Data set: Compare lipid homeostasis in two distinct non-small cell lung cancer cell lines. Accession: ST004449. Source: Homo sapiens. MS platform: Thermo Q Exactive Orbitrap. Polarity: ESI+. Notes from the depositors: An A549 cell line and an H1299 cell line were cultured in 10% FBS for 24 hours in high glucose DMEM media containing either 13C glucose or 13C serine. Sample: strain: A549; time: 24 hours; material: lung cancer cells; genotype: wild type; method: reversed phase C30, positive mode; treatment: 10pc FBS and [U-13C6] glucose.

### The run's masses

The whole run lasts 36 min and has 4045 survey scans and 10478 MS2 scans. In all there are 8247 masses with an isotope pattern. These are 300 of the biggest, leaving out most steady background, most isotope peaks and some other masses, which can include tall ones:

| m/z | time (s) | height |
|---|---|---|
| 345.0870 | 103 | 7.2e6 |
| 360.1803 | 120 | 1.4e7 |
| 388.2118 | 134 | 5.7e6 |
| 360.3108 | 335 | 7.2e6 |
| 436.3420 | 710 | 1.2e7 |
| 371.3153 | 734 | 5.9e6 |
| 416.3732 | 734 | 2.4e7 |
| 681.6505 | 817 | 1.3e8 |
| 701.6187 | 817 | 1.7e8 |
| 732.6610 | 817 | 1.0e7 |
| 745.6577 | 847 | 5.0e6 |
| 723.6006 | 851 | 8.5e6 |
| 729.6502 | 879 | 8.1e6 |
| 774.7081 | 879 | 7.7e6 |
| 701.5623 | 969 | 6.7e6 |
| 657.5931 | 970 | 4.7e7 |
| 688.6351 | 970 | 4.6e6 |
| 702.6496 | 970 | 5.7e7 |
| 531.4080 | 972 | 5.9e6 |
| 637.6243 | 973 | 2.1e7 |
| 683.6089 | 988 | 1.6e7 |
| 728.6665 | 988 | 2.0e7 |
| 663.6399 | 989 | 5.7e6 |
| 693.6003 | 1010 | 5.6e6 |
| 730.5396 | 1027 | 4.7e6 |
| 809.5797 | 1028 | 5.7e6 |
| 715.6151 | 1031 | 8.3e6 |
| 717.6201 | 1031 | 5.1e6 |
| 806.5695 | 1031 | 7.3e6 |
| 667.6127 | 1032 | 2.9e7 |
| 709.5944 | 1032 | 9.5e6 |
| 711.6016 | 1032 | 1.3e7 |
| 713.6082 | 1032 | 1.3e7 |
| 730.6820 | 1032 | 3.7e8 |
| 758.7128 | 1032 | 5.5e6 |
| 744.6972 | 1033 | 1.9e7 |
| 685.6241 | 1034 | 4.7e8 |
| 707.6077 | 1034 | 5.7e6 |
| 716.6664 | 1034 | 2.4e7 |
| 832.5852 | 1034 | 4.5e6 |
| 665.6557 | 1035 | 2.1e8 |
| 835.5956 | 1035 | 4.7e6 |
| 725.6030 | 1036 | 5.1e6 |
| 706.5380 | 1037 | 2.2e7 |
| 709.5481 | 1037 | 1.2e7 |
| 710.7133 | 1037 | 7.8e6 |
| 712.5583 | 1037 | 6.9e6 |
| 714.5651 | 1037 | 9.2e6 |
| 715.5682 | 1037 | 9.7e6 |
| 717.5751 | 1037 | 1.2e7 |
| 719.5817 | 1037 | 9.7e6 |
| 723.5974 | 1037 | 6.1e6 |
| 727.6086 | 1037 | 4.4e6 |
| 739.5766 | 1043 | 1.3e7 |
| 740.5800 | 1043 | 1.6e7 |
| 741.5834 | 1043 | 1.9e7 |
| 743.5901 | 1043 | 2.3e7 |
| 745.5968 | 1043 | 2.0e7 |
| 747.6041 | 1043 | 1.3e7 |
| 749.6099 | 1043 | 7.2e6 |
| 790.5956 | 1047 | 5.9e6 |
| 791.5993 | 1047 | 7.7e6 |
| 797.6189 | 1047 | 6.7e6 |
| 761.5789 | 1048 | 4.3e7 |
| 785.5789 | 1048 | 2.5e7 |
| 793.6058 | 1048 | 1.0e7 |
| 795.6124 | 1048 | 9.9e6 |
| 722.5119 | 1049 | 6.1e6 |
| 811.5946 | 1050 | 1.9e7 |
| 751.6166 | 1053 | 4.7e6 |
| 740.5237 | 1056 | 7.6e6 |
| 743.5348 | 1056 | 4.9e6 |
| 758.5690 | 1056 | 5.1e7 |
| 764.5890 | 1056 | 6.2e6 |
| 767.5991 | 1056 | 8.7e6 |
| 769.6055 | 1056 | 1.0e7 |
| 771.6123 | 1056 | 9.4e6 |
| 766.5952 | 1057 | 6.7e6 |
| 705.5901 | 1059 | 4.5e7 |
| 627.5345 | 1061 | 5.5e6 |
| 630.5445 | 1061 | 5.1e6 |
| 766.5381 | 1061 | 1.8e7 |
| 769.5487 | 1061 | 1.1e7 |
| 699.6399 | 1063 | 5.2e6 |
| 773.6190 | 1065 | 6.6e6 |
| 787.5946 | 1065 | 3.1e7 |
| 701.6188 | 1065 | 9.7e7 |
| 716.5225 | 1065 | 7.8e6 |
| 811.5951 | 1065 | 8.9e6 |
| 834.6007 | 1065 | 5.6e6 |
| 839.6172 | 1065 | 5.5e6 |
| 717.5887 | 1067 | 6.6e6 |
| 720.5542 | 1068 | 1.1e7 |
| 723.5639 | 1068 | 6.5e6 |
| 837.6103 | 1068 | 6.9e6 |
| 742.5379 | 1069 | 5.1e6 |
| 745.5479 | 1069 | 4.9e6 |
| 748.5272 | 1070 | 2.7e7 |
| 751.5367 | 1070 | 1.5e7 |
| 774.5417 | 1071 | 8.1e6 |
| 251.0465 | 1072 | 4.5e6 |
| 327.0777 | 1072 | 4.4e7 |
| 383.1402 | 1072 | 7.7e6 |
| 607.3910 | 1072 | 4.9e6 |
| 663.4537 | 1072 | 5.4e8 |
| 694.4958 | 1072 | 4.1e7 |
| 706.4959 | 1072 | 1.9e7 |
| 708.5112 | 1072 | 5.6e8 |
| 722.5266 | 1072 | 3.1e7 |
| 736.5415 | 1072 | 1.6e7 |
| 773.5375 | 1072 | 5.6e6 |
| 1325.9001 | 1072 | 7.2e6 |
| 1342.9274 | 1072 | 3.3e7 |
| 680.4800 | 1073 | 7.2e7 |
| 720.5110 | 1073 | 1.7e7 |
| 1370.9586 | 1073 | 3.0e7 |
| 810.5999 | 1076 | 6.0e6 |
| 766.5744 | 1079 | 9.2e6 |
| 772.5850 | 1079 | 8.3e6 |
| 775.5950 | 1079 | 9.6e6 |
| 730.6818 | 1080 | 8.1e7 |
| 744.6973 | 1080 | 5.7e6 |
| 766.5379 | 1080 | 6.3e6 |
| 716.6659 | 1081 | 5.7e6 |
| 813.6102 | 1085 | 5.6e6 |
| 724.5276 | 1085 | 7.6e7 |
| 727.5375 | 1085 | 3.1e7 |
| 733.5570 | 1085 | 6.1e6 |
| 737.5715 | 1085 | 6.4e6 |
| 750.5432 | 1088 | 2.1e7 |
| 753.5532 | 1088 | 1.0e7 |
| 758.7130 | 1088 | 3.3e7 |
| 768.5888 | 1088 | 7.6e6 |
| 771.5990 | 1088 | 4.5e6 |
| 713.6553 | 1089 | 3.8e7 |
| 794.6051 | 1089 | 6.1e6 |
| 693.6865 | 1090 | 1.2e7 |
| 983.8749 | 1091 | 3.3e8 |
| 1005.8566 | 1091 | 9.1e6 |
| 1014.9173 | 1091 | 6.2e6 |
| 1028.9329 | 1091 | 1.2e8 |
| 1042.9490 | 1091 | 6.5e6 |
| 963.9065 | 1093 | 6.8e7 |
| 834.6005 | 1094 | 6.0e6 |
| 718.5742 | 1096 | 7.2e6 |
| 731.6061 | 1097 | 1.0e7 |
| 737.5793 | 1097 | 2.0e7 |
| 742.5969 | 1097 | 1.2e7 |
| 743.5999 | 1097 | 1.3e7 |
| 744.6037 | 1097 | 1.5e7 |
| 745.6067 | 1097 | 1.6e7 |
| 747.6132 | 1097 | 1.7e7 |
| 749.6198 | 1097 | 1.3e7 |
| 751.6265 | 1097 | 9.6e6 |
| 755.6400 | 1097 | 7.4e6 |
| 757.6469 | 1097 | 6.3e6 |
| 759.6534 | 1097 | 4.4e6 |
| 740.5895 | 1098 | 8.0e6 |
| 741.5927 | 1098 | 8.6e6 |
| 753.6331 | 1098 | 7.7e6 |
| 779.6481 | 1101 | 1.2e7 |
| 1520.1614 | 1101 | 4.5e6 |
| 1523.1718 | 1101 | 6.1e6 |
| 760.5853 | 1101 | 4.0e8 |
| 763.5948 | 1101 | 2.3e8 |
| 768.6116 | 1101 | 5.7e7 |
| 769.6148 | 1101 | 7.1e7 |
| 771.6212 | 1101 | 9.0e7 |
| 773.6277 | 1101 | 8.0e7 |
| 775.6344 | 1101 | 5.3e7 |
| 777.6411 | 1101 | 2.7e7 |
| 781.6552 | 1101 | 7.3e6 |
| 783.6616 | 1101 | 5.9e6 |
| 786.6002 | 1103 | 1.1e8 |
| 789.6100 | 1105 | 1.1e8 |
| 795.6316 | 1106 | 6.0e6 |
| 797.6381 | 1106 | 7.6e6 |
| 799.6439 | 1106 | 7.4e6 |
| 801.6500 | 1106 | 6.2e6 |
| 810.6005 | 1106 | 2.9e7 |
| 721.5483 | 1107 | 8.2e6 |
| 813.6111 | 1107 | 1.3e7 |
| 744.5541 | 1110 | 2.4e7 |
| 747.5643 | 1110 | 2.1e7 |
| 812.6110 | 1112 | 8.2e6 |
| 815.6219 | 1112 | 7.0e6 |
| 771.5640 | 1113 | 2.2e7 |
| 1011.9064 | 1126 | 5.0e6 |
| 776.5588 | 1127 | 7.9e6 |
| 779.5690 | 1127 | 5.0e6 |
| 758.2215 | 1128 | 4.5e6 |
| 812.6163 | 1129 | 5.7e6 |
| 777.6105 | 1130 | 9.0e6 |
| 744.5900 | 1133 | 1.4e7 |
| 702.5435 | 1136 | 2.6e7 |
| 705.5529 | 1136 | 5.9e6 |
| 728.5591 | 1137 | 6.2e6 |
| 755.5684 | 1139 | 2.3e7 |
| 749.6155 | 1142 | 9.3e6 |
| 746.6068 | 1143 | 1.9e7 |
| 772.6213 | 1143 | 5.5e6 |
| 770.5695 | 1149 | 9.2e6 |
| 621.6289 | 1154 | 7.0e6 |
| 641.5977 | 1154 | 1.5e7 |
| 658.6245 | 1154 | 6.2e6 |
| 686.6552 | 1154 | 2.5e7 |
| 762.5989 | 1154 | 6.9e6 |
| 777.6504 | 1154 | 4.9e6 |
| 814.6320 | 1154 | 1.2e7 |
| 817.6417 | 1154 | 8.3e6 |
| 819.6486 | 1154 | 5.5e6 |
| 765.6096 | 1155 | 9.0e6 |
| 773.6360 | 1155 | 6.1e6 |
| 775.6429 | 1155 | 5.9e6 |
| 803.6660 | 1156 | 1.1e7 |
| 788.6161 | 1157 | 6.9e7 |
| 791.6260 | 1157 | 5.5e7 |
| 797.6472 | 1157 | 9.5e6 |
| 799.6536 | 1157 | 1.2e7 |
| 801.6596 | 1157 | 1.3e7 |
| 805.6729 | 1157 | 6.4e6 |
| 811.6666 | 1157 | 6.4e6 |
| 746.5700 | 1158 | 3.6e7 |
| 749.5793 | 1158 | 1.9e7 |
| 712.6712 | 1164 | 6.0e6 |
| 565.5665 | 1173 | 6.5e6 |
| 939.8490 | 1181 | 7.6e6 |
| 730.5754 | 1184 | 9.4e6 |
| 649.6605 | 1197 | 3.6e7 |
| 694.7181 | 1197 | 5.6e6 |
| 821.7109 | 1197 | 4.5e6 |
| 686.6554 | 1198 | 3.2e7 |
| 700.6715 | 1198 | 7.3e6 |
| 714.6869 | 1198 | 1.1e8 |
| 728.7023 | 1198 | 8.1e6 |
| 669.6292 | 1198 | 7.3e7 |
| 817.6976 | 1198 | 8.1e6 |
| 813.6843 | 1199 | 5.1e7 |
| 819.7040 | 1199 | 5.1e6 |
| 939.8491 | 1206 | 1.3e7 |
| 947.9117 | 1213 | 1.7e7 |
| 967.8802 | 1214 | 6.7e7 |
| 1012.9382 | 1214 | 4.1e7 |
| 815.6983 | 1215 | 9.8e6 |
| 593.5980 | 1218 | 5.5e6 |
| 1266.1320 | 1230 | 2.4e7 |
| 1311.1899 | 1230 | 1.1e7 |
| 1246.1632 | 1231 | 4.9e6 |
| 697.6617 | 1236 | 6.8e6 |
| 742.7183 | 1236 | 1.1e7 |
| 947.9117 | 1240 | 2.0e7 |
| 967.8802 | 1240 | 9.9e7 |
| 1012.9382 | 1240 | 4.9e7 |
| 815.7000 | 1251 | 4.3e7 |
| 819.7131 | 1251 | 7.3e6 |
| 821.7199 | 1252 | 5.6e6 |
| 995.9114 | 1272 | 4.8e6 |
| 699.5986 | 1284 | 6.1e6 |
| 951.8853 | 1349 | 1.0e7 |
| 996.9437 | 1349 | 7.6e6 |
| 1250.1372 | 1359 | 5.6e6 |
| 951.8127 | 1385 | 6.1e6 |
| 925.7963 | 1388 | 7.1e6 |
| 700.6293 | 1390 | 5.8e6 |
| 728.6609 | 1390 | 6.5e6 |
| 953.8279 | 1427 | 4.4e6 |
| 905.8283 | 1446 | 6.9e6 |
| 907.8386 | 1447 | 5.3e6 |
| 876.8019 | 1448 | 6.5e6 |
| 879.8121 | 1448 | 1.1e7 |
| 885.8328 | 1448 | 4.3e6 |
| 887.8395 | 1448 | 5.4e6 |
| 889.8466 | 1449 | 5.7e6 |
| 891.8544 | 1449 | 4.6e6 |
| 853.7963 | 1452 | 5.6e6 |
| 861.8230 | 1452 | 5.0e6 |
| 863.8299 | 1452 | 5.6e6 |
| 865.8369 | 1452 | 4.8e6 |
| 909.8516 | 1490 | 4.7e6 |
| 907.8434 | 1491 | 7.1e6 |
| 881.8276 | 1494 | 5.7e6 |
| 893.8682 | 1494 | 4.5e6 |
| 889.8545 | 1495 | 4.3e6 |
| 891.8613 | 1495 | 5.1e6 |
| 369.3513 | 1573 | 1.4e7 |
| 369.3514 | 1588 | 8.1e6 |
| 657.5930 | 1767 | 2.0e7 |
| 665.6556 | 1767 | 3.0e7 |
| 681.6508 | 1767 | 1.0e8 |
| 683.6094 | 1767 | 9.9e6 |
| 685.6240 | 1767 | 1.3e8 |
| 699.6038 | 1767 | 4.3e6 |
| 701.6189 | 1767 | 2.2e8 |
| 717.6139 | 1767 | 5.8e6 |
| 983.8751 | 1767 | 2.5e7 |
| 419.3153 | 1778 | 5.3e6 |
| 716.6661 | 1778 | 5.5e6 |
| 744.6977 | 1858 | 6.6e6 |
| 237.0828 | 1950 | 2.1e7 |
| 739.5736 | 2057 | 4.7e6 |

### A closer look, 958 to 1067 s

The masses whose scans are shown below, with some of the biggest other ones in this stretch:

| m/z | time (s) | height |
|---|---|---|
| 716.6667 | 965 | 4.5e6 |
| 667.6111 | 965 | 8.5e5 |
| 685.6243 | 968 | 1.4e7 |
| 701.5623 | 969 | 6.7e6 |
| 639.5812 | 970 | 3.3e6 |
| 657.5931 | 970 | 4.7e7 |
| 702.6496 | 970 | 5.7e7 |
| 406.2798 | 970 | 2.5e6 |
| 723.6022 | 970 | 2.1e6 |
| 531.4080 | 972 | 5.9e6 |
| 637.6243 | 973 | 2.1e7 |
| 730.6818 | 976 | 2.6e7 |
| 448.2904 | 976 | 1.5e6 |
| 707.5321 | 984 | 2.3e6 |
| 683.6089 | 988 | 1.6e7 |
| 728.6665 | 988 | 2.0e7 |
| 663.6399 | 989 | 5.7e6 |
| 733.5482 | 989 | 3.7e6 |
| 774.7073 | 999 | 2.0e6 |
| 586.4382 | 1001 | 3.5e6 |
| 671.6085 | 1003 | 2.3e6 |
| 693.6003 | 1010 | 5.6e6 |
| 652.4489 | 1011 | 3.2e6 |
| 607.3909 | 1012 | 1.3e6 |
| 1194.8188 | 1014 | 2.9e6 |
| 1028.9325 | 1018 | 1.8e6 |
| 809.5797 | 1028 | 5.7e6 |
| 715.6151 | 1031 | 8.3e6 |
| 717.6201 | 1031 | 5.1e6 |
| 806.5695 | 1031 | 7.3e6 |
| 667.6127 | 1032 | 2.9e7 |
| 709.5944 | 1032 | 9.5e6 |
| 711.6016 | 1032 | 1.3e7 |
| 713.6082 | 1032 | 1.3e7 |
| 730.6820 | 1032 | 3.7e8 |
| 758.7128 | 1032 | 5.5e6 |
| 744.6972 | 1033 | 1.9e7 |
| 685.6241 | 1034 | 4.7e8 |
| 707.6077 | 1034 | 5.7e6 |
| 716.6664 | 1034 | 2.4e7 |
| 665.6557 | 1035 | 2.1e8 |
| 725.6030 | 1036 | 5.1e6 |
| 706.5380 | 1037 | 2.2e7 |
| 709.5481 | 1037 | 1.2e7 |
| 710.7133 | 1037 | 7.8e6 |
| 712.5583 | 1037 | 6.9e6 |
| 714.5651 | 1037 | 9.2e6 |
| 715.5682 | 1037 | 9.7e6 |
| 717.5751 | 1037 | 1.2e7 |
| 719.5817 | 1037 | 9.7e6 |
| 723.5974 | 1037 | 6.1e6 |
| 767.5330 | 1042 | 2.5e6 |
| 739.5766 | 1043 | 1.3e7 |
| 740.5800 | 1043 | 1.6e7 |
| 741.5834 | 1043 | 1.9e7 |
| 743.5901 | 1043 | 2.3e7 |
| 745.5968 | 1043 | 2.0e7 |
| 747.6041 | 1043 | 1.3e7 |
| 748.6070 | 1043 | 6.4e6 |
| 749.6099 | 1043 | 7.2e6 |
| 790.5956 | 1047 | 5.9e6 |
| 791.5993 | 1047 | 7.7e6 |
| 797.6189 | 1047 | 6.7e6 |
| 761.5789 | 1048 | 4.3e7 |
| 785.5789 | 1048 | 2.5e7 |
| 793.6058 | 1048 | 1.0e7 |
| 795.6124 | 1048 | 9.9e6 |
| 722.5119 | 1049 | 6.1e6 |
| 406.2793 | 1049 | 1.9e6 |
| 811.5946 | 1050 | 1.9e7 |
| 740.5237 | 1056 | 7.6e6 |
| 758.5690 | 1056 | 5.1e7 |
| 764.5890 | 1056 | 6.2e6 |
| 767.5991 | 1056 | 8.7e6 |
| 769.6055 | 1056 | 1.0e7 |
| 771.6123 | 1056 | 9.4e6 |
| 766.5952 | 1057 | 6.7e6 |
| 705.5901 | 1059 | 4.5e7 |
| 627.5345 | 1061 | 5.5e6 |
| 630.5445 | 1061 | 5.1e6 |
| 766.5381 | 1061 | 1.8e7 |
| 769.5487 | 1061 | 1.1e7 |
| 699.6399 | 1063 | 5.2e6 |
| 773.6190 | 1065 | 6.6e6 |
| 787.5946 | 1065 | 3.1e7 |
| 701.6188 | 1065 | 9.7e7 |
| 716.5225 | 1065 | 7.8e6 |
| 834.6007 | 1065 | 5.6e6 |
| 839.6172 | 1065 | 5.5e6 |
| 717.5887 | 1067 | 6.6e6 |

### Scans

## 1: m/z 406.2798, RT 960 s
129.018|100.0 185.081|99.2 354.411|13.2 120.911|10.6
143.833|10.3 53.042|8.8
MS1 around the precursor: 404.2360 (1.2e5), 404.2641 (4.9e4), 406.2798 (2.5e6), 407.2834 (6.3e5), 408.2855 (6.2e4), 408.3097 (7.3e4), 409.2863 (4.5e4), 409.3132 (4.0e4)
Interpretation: Ion C20H40NO7+, likely [M+NH4]+ of C20H36O7; structure open. Likely class: Carboxylic acids and derivatives. This scan alone may not settle the call.
Chance of each structure for C20H36O7 [M+NH4]+: 25% CCCCCCOC(=O)C(O)(CC(=O)OCCCC)CC(=O)OCCCC; 13% CCCCCCOC(=O)CC(O)(CC(=O)OCCCC)C(=O)OCCCC (in silico); 3% tributyl 2-ethoxypropane-1,2,3-tricarboxylate, CCCCOC(=O)CC(CC(=O)OCCCC)(OCC)C(=O)OCCCC; 59% not listed

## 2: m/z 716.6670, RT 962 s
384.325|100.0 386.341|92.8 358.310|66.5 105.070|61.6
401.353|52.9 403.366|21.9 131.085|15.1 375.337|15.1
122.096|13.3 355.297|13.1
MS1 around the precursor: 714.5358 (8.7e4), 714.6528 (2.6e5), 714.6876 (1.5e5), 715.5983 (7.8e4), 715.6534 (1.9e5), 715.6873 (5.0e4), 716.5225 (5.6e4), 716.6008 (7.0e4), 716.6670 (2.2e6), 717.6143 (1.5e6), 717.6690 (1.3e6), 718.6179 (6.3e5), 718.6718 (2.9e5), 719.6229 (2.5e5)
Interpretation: Small ions: 131.085 C10H11+, 122.096 C8H12N+, 105.070 C8H9+. Formula candidates: C43H91NO4P+, score 0.19. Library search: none.

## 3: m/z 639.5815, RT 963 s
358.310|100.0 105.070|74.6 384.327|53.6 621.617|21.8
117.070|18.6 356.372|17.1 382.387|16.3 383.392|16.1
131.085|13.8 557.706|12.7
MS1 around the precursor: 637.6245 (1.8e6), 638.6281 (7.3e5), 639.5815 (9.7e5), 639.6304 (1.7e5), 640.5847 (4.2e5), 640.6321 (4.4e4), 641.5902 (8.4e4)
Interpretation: Formula candidates: C42H75N2O2+, score 0.60. If C42H75N2O2+: peaks explained: 384.327 C26H42NO+, 358.310 C24H40NO+, 131.085 C10H11+, 117.070 C9H9+, 105.070 C8H9+. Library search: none.

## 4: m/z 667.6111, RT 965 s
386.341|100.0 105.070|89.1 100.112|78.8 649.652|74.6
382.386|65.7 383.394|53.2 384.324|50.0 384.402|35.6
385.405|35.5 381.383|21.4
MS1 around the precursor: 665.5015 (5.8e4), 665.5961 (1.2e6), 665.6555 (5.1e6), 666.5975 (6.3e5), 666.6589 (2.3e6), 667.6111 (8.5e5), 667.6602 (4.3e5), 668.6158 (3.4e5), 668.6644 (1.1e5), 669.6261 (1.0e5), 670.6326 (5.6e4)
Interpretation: Small ions: 105.070 C8H9+, 100.112 C6H14N+. Formula candidates: C44H79N2O2+, score 0.25. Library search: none.

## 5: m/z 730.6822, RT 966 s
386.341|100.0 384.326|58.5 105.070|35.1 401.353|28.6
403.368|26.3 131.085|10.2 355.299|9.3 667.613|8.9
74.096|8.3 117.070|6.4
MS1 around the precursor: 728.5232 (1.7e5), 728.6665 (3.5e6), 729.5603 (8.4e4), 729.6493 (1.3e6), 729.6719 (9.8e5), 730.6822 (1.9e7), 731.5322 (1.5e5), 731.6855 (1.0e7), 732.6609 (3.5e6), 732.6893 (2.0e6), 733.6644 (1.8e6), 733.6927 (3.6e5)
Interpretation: Small ions: 131.085 C10H11+, 117.070 C9H9+, 105.070 C8H9+, 74.096 C4H12N+. Formula candidates: C44H93NO4P+, score 0.17; C46H88N3O3+, score 0.17. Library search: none.

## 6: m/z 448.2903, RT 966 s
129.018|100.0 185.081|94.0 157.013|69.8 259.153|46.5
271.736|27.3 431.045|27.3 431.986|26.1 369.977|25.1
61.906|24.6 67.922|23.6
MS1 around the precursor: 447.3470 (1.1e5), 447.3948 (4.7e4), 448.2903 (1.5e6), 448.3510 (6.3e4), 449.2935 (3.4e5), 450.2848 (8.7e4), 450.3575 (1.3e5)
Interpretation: Assigned ions: 185.081 C9H13O4+, 157.013 C6H5O5+, 129.018 C5H5O4+. Ion formula probably C22H42NO8+.

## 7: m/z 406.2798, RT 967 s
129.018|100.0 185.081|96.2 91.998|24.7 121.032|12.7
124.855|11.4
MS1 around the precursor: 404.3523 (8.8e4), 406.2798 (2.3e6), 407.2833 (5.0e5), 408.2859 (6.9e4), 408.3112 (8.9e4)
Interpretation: Composition C20H40NO7+; not identified further. Likely class: Carboxylic acids and derivatives. This scan alone may not settle the call.

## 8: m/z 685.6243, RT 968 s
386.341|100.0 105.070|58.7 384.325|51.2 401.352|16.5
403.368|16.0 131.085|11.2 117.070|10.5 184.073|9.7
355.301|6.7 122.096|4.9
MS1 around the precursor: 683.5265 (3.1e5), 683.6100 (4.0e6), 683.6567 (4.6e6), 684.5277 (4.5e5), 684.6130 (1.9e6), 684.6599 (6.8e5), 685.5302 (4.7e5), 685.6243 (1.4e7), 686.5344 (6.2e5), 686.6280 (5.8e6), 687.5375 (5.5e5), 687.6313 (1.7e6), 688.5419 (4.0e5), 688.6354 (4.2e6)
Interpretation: Assigned ions: 386.341 C26H44NO+, 384.325 C26H42NO+, 105.070 C8H9+. Ion formula probably C44H81N2O3+.
Chance of each structure for C44H80N2O3 [M+H]+: 15% CCCCCCCCCCCCCCCCCC(=O)NCc1cccc(CNC(=O)CCCCCCCCCCC(O)CCCCCC)c1; 4% CCCCCCCCCCCCCCCCCC(=O)NCc1ccc(CNC(=O)CCCCCCCCCCC(O)CCCCCC)cc1 (in silico); 81% not listed

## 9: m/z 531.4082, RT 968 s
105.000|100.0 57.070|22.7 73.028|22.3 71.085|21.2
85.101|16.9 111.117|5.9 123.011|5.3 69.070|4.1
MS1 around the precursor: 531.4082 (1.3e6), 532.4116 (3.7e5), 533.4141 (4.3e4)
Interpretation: Fragment formulas: 111.117 C8H15+, 105.000 C3H5O2S+, 85.101 C6H13+, 73.028 C3H5O2+, 71.085 C5H11+, 57.070 C4H9+. [M+H]+ of C30H58O5S; probably CCCCCCCCCCCCOC(=O)CCSCCC(=O)OCCCCCCC(O)CCCCC or a near isomer. Likely class: Carboxylic acids and derivatives.

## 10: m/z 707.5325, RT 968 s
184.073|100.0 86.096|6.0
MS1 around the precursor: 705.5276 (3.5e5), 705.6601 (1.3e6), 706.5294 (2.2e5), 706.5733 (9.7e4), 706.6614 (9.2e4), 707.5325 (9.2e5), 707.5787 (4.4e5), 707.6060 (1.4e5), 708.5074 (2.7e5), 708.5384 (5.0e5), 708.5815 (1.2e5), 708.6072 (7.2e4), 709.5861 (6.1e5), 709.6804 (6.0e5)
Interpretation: Assigned ions: 184.073 C5H15NO4P+, 86.096 C5H12N+. Ion C37H76N2O8P+, likely [M+NH4]+ of C37H72NO8P; structure open. Likely class: Glycerophospholipids.

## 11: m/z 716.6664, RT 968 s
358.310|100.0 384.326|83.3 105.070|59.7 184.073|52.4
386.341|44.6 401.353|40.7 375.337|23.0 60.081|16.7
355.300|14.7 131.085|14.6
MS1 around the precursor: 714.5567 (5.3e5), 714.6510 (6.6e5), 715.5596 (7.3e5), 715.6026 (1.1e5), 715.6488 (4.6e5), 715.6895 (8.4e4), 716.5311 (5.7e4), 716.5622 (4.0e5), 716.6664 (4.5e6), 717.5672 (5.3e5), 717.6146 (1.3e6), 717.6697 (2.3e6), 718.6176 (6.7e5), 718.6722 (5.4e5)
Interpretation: Small ions: 131.085 C10H11+, 105.070 C8H9+, 60.081 C3H10N+. Formula candidates: C43H91NO4P+, score 0.18. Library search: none.

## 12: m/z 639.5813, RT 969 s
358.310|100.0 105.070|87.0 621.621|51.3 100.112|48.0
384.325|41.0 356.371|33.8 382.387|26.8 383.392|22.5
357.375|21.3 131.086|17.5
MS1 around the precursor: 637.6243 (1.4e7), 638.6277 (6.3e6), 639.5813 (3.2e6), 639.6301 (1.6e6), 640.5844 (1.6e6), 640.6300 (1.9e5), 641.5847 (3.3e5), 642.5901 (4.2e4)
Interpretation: Small ions: 131.086 C10H11+, 105.070 C8H9+, 100.112 C6H14N+. No confident formula. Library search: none.

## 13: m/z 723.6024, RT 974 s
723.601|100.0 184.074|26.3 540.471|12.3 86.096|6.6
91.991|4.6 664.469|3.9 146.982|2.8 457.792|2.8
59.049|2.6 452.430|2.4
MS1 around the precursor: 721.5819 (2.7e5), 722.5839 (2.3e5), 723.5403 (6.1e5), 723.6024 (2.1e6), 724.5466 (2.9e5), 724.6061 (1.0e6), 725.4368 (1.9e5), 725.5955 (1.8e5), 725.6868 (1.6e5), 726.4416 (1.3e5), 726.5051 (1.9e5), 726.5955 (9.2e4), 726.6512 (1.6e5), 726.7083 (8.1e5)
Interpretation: Small ions: 86.096 C5H12N+, 59.049 C3H7O+. No confident formula. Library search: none.

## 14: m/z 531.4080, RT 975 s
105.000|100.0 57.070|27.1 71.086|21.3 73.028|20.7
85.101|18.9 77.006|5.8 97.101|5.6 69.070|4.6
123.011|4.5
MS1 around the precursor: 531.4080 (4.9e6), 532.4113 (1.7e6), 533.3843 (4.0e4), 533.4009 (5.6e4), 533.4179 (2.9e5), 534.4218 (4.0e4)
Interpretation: Fragment formulas: 105.000 C3H5O2S+, 71.086 C5H11+, 57.070 C4H9+. [M+H]+ of C30H58O5S; probably CCCCCCCCCCCCOC(=O)CCSCCC(=O)OCCCCCCC(O)CCCCC or a near isomer. Likely class: Carboxylic acids and derivatives.

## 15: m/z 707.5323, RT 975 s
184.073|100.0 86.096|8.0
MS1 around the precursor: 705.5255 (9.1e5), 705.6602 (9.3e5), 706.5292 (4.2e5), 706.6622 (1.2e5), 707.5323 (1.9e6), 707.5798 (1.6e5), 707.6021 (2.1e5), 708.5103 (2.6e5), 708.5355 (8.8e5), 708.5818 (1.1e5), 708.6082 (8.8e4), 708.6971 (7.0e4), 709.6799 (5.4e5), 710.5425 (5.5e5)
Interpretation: Assigned product ions: 184.073 C5H15NO4P+, 86.096 C5H12N+. Ion C37H76N2O8P+, likely [M+NH4]+ of C37H72NO8P; structure open. Likely class: Glycerophospholipids.

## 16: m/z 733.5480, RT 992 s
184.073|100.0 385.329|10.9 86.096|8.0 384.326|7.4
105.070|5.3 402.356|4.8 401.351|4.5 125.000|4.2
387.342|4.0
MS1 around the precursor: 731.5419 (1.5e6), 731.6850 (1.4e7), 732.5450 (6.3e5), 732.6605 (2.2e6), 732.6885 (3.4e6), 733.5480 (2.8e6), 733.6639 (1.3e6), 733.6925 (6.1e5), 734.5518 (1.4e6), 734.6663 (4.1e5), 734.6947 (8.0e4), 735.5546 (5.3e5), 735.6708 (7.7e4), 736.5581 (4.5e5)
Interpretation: Assigned product ions: 385.329 C23H45O4+, 184.073 C5H15NO4P+, 86.096 C5H12N+. Ion C39H78N2O8P+, likely [M+NH4]+ of C39H74NO8P; structure open.

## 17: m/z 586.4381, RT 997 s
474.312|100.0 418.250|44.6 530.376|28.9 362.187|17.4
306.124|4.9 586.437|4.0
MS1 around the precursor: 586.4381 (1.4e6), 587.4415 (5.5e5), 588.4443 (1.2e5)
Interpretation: Losses from the precursor: C4H8 to 530.376. Assigned ions: 474.312 C28H45NO3P+, 418.250 C24H37NO3P+. Ion C36H61NO3P+, likely [M+H]+ of C36H60NO3P; structure open. Likely class: Benzene and substituted derivatives.
Chance of each structure for C36H60NO3P [M+H]+: 11% CCCCN(CCCC)P(=O)(Oc1ccc(C(C)(C)C)cc1C(C)(C)C)Oc1ccc(C(C)(C)C)cc1C(C)(C)C (in silico); 3% CC(C)(C)c1cc(C(C)(C)C)c(OP(N)(=O)Oc2c(C(C)(C)C)cc(C(C)(C)C)cc2C(C)(C)C)c(C(C)(C)C)c1 (in silico); 86% not listed

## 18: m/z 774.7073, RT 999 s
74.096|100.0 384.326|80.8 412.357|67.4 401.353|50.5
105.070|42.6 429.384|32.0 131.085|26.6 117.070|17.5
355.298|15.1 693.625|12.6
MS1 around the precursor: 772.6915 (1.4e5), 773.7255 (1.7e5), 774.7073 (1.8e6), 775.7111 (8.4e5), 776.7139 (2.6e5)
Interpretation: Small ions: 131.085 C10H11+, 117.070 C9H9+, 105.070 C8H9+, 74.096 C4H12N+. No confident formula. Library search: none.

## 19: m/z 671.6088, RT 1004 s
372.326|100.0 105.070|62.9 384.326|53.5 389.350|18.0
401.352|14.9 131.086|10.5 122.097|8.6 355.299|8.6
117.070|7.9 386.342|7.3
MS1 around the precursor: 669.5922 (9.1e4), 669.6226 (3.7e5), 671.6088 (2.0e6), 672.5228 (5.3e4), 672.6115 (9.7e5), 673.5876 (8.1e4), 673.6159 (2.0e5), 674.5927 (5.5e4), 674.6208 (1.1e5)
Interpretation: Formula candidates: C43H79N2O3+, score 0.75. The first would be C43H78N2O3 as [M+H]+. If C43H79N2O3+: assigned product ions: 401.352 C26H45N2O+, 384.326 C26H42NO+, 372.326 C25H42NO+, 131.086 C10H11+, 122.097 C8H12N+, 105.070 C8H9+. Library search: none.

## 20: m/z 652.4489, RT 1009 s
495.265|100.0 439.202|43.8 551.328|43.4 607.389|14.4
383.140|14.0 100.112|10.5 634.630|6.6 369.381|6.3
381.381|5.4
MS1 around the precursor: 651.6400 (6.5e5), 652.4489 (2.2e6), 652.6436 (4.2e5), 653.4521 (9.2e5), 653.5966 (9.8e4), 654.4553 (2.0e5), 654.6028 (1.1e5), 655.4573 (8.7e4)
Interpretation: Losses from the precursor: C2H7N to 607.389. Small ions: 100.112 C6H14N+. No confident formula. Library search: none.

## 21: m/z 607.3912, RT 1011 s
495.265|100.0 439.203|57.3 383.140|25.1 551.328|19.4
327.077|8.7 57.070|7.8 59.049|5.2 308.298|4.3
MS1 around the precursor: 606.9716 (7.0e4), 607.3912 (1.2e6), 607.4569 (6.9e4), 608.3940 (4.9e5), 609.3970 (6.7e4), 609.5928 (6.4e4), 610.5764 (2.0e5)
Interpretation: Losses from the precursor: C4H8 to 551.328. Assigned product ions: 495.265 C30H40O4P+, 439.203 C26H32O4P+. Ion C38H56O4P+, likely [M+H]+ of C38H55O4P; structure open. Likely class: Organic phosphoric acids and derivatives.
Chance of each structure for C38H55O4P [M+H]+: 16% CC(C)(C)c1ccc(OP(=O)(Oc2ccc(C(C)(C)C)cc2C(C)(C)C)Oc2ccc(C(C)(C)C)cc2C(C)(C)C)cc1 (in silico); 4% (2-tert-butylphenyl) bis(2,4-ditert-butylphenyl) phosphate, CC(C)(C)c1ccc(OP(=O)(Oc2ccccc2C(C)(C)C)Oc2ccc(C(C)(C)C)cc2C(C)(C)C)c(C(C)(C)C)c1; 80% not listed

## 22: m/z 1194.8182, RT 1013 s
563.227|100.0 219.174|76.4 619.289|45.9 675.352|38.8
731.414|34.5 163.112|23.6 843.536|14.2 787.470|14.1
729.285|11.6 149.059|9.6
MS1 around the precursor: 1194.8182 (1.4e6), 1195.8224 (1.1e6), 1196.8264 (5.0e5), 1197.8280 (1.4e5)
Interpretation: Assigned ions: 731.414 C44H59O9+, 675.352 C40H51O9+, 219.174 C15H23O+, 163.112 C11H15O+. Ion formula probably C73H112NO12+.

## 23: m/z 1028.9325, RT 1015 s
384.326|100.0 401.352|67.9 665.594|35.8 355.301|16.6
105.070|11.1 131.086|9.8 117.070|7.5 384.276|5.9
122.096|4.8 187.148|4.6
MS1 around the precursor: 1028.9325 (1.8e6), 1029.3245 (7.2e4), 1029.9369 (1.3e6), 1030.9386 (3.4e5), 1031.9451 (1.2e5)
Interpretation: Small ions: 131.086 C10H11+, 117.070 C9H9+, 105.070 C8H9+. No confident formula. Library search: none.

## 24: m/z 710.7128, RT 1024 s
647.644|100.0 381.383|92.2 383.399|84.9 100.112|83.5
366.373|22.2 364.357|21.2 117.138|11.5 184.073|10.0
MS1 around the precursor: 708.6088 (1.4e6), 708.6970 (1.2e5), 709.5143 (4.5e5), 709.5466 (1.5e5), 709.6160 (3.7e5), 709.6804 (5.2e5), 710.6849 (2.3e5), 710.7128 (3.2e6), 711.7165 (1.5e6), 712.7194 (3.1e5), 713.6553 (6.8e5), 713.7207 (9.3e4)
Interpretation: Small ions: 117.138 C6H17N2+, 100.112 C6H14N+. No confident formula. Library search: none.

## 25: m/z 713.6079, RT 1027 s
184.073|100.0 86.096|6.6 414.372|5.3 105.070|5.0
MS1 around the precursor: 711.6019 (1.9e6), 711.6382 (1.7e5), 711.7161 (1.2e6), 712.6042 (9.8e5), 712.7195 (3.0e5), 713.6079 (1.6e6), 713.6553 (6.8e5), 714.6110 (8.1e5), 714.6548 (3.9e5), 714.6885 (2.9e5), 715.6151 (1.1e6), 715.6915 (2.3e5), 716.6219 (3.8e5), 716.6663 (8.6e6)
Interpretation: Small ions: 105.070 C8H9+, 86.096 C5H12N+. No confident formula. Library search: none.

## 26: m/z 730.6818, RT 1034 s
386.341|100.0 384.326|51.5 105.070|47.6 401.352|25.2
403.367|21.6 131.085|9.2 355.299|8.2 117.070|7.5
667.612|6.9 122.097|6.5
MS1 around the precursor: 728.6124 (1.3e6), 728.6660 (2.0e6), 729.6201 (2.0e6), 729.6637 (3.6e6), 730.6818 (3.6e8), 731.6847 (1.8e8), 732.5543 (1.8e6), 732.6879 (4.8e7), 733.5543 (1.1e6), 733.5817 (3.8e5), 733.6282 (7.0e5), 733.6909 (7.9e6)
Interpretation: Small ions: 131.085 C10H11+, 122.097 C8H12N+, 117.070 C9H9+, 105.070 C8H9+. Formula candidates: C46H88N3O3+, score 0.28. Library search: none.

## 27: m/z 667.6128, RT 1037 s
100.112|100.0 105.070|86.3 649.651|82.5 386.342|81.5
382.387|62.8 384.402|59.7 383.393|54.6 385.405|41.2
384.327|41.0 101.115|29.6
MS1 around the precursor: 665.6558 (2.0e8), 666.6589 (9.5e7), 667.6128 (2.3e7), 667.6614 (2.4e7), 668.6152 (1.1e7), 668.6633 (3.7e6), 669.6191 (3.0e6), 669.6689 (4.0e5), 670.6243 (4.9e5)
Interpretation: Ion C44H79N2O2+, likely [M+H-H2O]+ of C44H80N2O3; structure open. This ion alone may not settle the call. The spectrum may be mixed.

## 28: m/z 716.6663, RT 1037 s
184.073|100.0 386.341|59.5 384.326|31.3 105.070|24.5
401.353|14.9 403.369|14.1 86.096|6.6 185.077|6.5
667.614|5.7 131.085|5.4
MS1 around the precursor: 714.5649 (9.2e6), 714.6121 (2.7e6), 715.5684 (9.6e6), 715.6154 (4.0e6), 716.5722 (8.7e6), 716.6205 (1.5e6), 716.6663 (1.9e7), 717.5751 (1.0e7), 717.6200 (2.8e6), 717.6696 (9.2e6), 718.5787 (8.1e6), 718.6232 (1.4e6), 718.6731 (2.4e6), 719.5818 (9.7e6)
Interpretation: Small ions: 131.085 C10H11+, 105.070 C8H9+, 86.096 C5H12N+. Formula candidates: C43H91NO4P+, score 0.23. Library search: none.

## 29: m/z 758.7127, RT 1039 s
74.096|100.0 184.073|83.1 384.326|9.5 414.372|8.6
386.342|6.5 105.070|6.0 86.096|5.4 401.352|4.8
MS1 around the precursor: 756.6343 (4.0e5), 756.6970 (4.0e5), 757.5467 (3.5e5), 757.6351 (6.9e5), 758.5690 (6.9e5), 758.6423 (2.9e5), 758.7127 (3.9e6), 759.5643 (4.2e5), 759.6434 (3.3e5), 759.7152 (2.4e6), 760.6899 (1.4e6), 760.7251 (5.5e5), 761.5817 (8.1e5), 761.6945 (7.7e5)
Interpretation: Small ions: 105.070 C8H9+, 86.096 C5H12N+, 74.096 C4H12N+. No confident formula. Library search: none.

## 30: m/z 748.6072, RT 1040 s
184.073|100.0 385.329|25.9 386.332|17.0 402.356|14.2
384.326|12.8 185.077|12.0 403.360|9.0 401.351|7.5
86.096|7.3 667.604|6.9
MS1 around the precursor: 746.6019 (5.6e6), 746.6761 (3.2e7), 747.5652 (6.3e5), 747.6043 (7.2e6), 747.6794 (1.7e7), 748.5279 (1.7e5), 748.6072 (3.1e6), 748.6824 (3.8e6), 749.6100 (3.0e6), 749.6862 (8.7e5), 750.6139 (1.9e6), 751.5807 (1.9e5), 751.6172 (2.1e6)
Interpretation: Small ions: 86.096 C5H12N+. No confident formula. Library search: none. The spectrum may be mixed.

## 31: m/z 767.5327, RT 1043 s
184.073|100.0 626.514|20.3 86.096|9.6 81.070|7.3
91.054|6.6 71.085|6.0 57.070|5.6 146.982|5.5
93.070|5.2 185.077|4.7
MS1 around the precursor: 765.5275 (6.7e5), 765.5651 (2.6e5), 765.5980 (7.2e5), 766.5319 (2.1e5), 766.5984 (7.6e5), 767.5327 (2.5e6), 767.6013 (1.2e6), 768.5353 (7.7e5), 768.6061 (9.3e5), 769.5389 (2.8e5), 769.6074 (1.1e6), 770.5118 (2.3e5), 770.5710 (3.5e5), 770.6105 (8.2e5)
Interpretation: Losses from the precursor: C2H8NO4P to 626.514. Small ions: 91.054 C7H7+, 86.096 C5H12N+, 81.070 C6H9+, 71.085 C5H11+, 57.070 C4H9+. No confident formula. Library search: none.

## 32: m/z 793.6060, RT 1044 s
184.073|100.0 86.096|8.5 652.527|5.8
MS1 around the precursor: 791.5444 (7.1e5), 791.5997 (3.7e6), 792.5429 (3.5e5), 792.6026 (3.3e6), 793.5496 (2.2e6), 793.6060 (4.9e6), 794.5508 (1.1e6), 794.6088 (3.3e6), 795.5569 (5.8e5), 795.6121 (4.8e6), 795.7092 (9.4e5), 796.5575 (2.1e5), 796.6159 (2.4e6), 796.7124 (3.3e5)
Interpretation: Peaks explained: 652.527 C35H75NO7P+, 184.073 C5H15NO4P+, 86.096 C5H12N+. Ion formula probably C42H86N2O9P+.

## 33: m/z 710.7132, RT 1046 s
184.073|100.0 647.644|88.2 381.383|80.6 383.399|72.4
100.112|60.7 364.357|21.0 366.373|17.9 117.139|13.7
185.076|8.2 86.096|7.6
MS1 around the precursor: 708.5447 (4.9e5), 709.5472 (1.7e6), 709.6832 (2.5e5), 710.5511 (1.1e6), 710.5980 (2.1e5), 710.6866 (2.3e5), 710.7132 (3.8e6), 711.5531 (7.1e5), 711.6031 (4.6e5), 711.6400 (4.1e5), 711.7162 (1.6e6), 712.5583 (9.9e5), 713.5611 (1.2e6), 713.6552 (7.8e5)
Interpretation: Small ions: 117.139 C6H17N2+, 100.112 C6H14N+, 86.096 C5H12N+. No confident formula. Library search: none.

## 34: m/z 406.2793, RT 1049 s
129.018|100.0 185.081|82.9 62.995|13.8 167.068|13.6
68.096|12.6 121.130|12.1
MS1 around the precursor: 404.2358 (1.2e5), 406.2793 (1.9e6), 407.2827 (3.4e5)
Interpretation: Ion C20H40NO7+, likely [M+NH4]+ of C20H36O7; structure open. Likely class: Carboxylic acids and derivatives. This scan alone may not settle the call.
Chance of each structure for C20H36O7 [M+NH4]+: 25% CCCCCCOC(=O)C(O)(CC(=O)OCCCC)CC(=O)OCCCC; 13% CCCCCCOC(=O)CC(O)(CC(=O)OCCCC)C(=O)OCCCC (in silico); 3% tributyl 2-ethoxypropane-1,2,3-tricarboxylate, CCCCOC(=O)CC(CC(=O)OCCCC)(OCC)C(=O)OCCCC; 59% not listed

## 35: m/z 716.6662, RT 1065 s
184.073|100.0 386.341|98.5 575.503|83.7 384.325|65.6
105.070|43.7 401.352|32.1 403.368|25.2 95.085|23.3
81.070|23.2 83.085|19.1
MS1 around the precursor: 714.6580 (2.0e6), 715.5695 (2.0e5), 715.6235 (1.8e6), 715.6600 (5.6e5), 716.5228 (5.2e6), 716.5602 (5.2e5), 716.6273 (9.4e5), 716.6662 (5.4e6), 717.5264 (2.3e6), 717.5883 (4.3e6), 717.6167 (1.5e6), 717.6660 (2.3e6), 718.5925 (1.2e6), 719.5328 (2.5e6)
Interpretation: Small ions: 105.070 C8H9+, 95.085 C7H11+, 83.085 C6H11+, 81.070 C6H9+. Formula candidates: C43H91NO4P+, score 0.31. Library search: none. The spectrum may be mixed.

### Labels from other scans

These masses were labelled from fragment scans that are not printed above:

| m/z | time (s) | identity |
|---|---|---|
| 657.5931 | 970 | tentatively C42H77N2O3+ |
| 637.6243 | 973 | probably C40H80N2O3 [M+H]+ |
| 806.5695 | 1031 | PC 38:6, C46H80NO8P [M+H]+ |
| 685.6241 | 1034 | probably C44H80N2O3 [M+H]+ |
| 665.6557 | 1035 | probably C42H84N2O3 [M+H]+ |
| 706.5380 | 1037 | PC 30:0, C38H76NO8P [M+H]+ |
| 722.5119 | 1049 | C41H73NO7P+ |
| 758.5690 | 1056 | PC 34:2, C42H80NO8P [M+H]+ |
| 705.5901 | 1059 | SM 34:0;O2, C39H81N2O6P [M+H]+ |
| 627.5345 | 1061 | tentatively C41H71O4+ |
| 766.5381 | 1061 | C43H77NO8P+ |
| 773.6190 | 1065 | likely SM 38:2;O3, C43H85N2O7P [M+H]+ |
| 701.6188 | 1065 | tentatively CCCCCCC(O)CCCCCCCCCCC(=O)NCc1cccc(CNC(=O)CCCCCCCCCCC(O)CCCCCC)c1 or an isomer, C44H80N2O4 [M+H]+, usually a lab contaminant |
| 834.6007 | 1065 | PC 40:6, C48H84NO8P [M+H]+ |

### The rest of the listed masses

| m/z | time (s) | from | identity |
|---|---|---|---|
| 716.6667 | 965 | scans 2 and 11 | unassigned |
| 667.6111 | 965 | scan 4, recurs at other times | unassigned (perhaps background, or a peak's tail) |
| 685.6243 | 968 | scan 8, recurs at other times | tentatively C44H81N2O3+ (perhaps background, or a peak's tail) |
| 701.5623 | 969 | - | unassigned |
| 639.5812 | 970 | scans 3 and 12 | unassigned |
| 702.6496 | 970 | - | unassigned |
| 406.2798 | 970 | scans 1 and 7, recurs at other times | probably C20H36O7 [M+NH4]+ (perhaps background, or a peak's tail) |
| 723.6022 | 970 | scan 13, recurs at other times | unassigned (perhaps background, or a peak's tail) |
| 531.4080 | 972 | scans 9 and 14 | likely CCCCCCCCCCCCOC(=O)CCSCCC(=O)OCCCCCCC(O)CCCCC or an isomer, C30H58O5S [M+H]+, usually a lab contaminant |
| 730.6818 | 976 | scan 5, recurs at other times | unassigned (perhaps background, or a peak's tail) |
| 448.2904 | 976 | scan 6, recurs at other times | tentatively C22H42NO8+ (perhaps background, or a peak's tail) |
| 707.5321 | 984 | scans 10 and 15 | probably C37H72NO8P [M+NH4]+ |
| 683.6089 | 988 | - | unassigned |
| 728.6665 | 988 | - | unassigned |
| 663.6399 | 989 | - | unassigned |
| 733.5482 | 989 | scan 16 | probably C39H74NO8P [M+NH4]+ |
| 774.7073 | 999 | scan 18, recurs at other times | unassigned (perhaps background, or a peak's tail) |
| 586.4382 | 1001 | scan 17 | probably C36H60NO3P [M+H]+ |
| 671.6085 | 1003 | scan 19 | unassigned |
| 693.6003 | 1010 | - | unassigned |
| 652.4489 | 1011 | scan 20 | unassigned |
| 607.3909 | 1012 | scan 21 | probably C38H55O4P [M+H]+ |
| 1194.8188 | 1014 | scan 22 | tentatively C73H112NO12+ |
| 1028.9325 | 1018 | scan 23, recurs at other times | unassigned (perhaps background, or a peak's tail) |
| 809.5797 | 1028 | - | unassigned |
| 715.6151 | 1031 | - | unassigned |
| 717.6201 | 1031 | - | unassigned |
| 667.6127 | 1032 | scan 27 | probably C44H80N2O3 [M+H-H2O]+ (the spectrum may be mixed) |
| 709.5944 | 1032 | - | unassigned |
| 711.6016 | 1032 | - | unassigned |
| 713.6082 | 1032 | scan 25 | unassigned |
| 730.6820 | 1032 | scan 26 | unassigned |
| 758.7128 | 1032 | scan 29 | unassigned |
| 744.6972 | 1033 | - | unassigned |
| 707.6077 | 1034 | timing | probably [M+Na]+ of the molecule that gives 685.6241 (C44H80N2O3) |
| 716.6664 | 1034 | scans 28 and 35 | unassigned |
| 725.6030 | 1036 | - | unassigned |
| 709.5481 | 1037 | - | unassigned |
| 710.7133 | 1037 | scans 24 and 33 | unassigned |
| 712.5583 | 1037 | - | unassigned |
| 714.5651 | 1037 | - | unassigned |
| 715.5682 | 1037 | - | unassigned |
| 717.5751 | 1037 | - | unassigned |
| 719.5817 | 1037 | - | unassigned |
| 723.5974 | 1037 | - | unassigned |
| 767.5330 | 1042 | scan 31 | unassigned |
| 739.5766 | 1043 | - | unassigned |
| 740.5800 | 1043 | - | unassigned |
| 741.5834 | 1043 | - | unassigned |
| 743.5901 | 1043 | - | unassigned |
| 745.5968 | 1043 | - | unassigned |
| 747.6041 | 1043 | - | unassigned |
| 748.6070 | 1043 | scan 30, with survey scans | probably an isotope peak of 747.6041 |
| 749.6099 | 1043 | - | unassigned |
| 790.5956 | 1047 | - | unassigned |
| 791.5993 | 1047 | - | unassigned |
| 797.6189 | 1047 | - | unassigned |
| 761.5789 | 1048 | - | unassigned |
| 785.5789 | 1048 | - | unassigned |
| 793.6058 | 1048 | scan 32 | tentatively C42H86N2O9P+ |
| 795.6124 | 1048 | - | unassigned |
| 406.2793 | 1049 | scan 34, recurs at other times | probably C20H36O7 [M+NH4]+ (perhaps background, or a peak's tail) |
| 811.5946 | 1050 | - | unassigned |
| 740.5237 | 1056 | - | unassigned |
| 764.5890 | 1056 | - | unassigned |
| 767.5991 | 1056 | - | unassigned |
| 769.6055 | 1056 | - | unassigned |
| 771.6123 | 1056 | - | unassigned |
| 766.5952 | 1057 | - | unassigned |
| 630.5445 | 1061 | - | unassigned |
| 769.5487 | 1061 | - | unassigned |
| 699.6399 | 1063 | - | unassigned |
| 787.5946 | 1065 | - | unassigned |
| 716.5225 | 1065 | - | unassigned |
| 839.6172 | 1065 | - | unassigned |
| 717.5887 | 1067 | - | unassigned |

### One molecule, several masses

- At 1034 s, 2 masses probably come from one molecule, C44H80N2O3: 685.6241 [M+H]+ and 707.6077 [M+Na]+.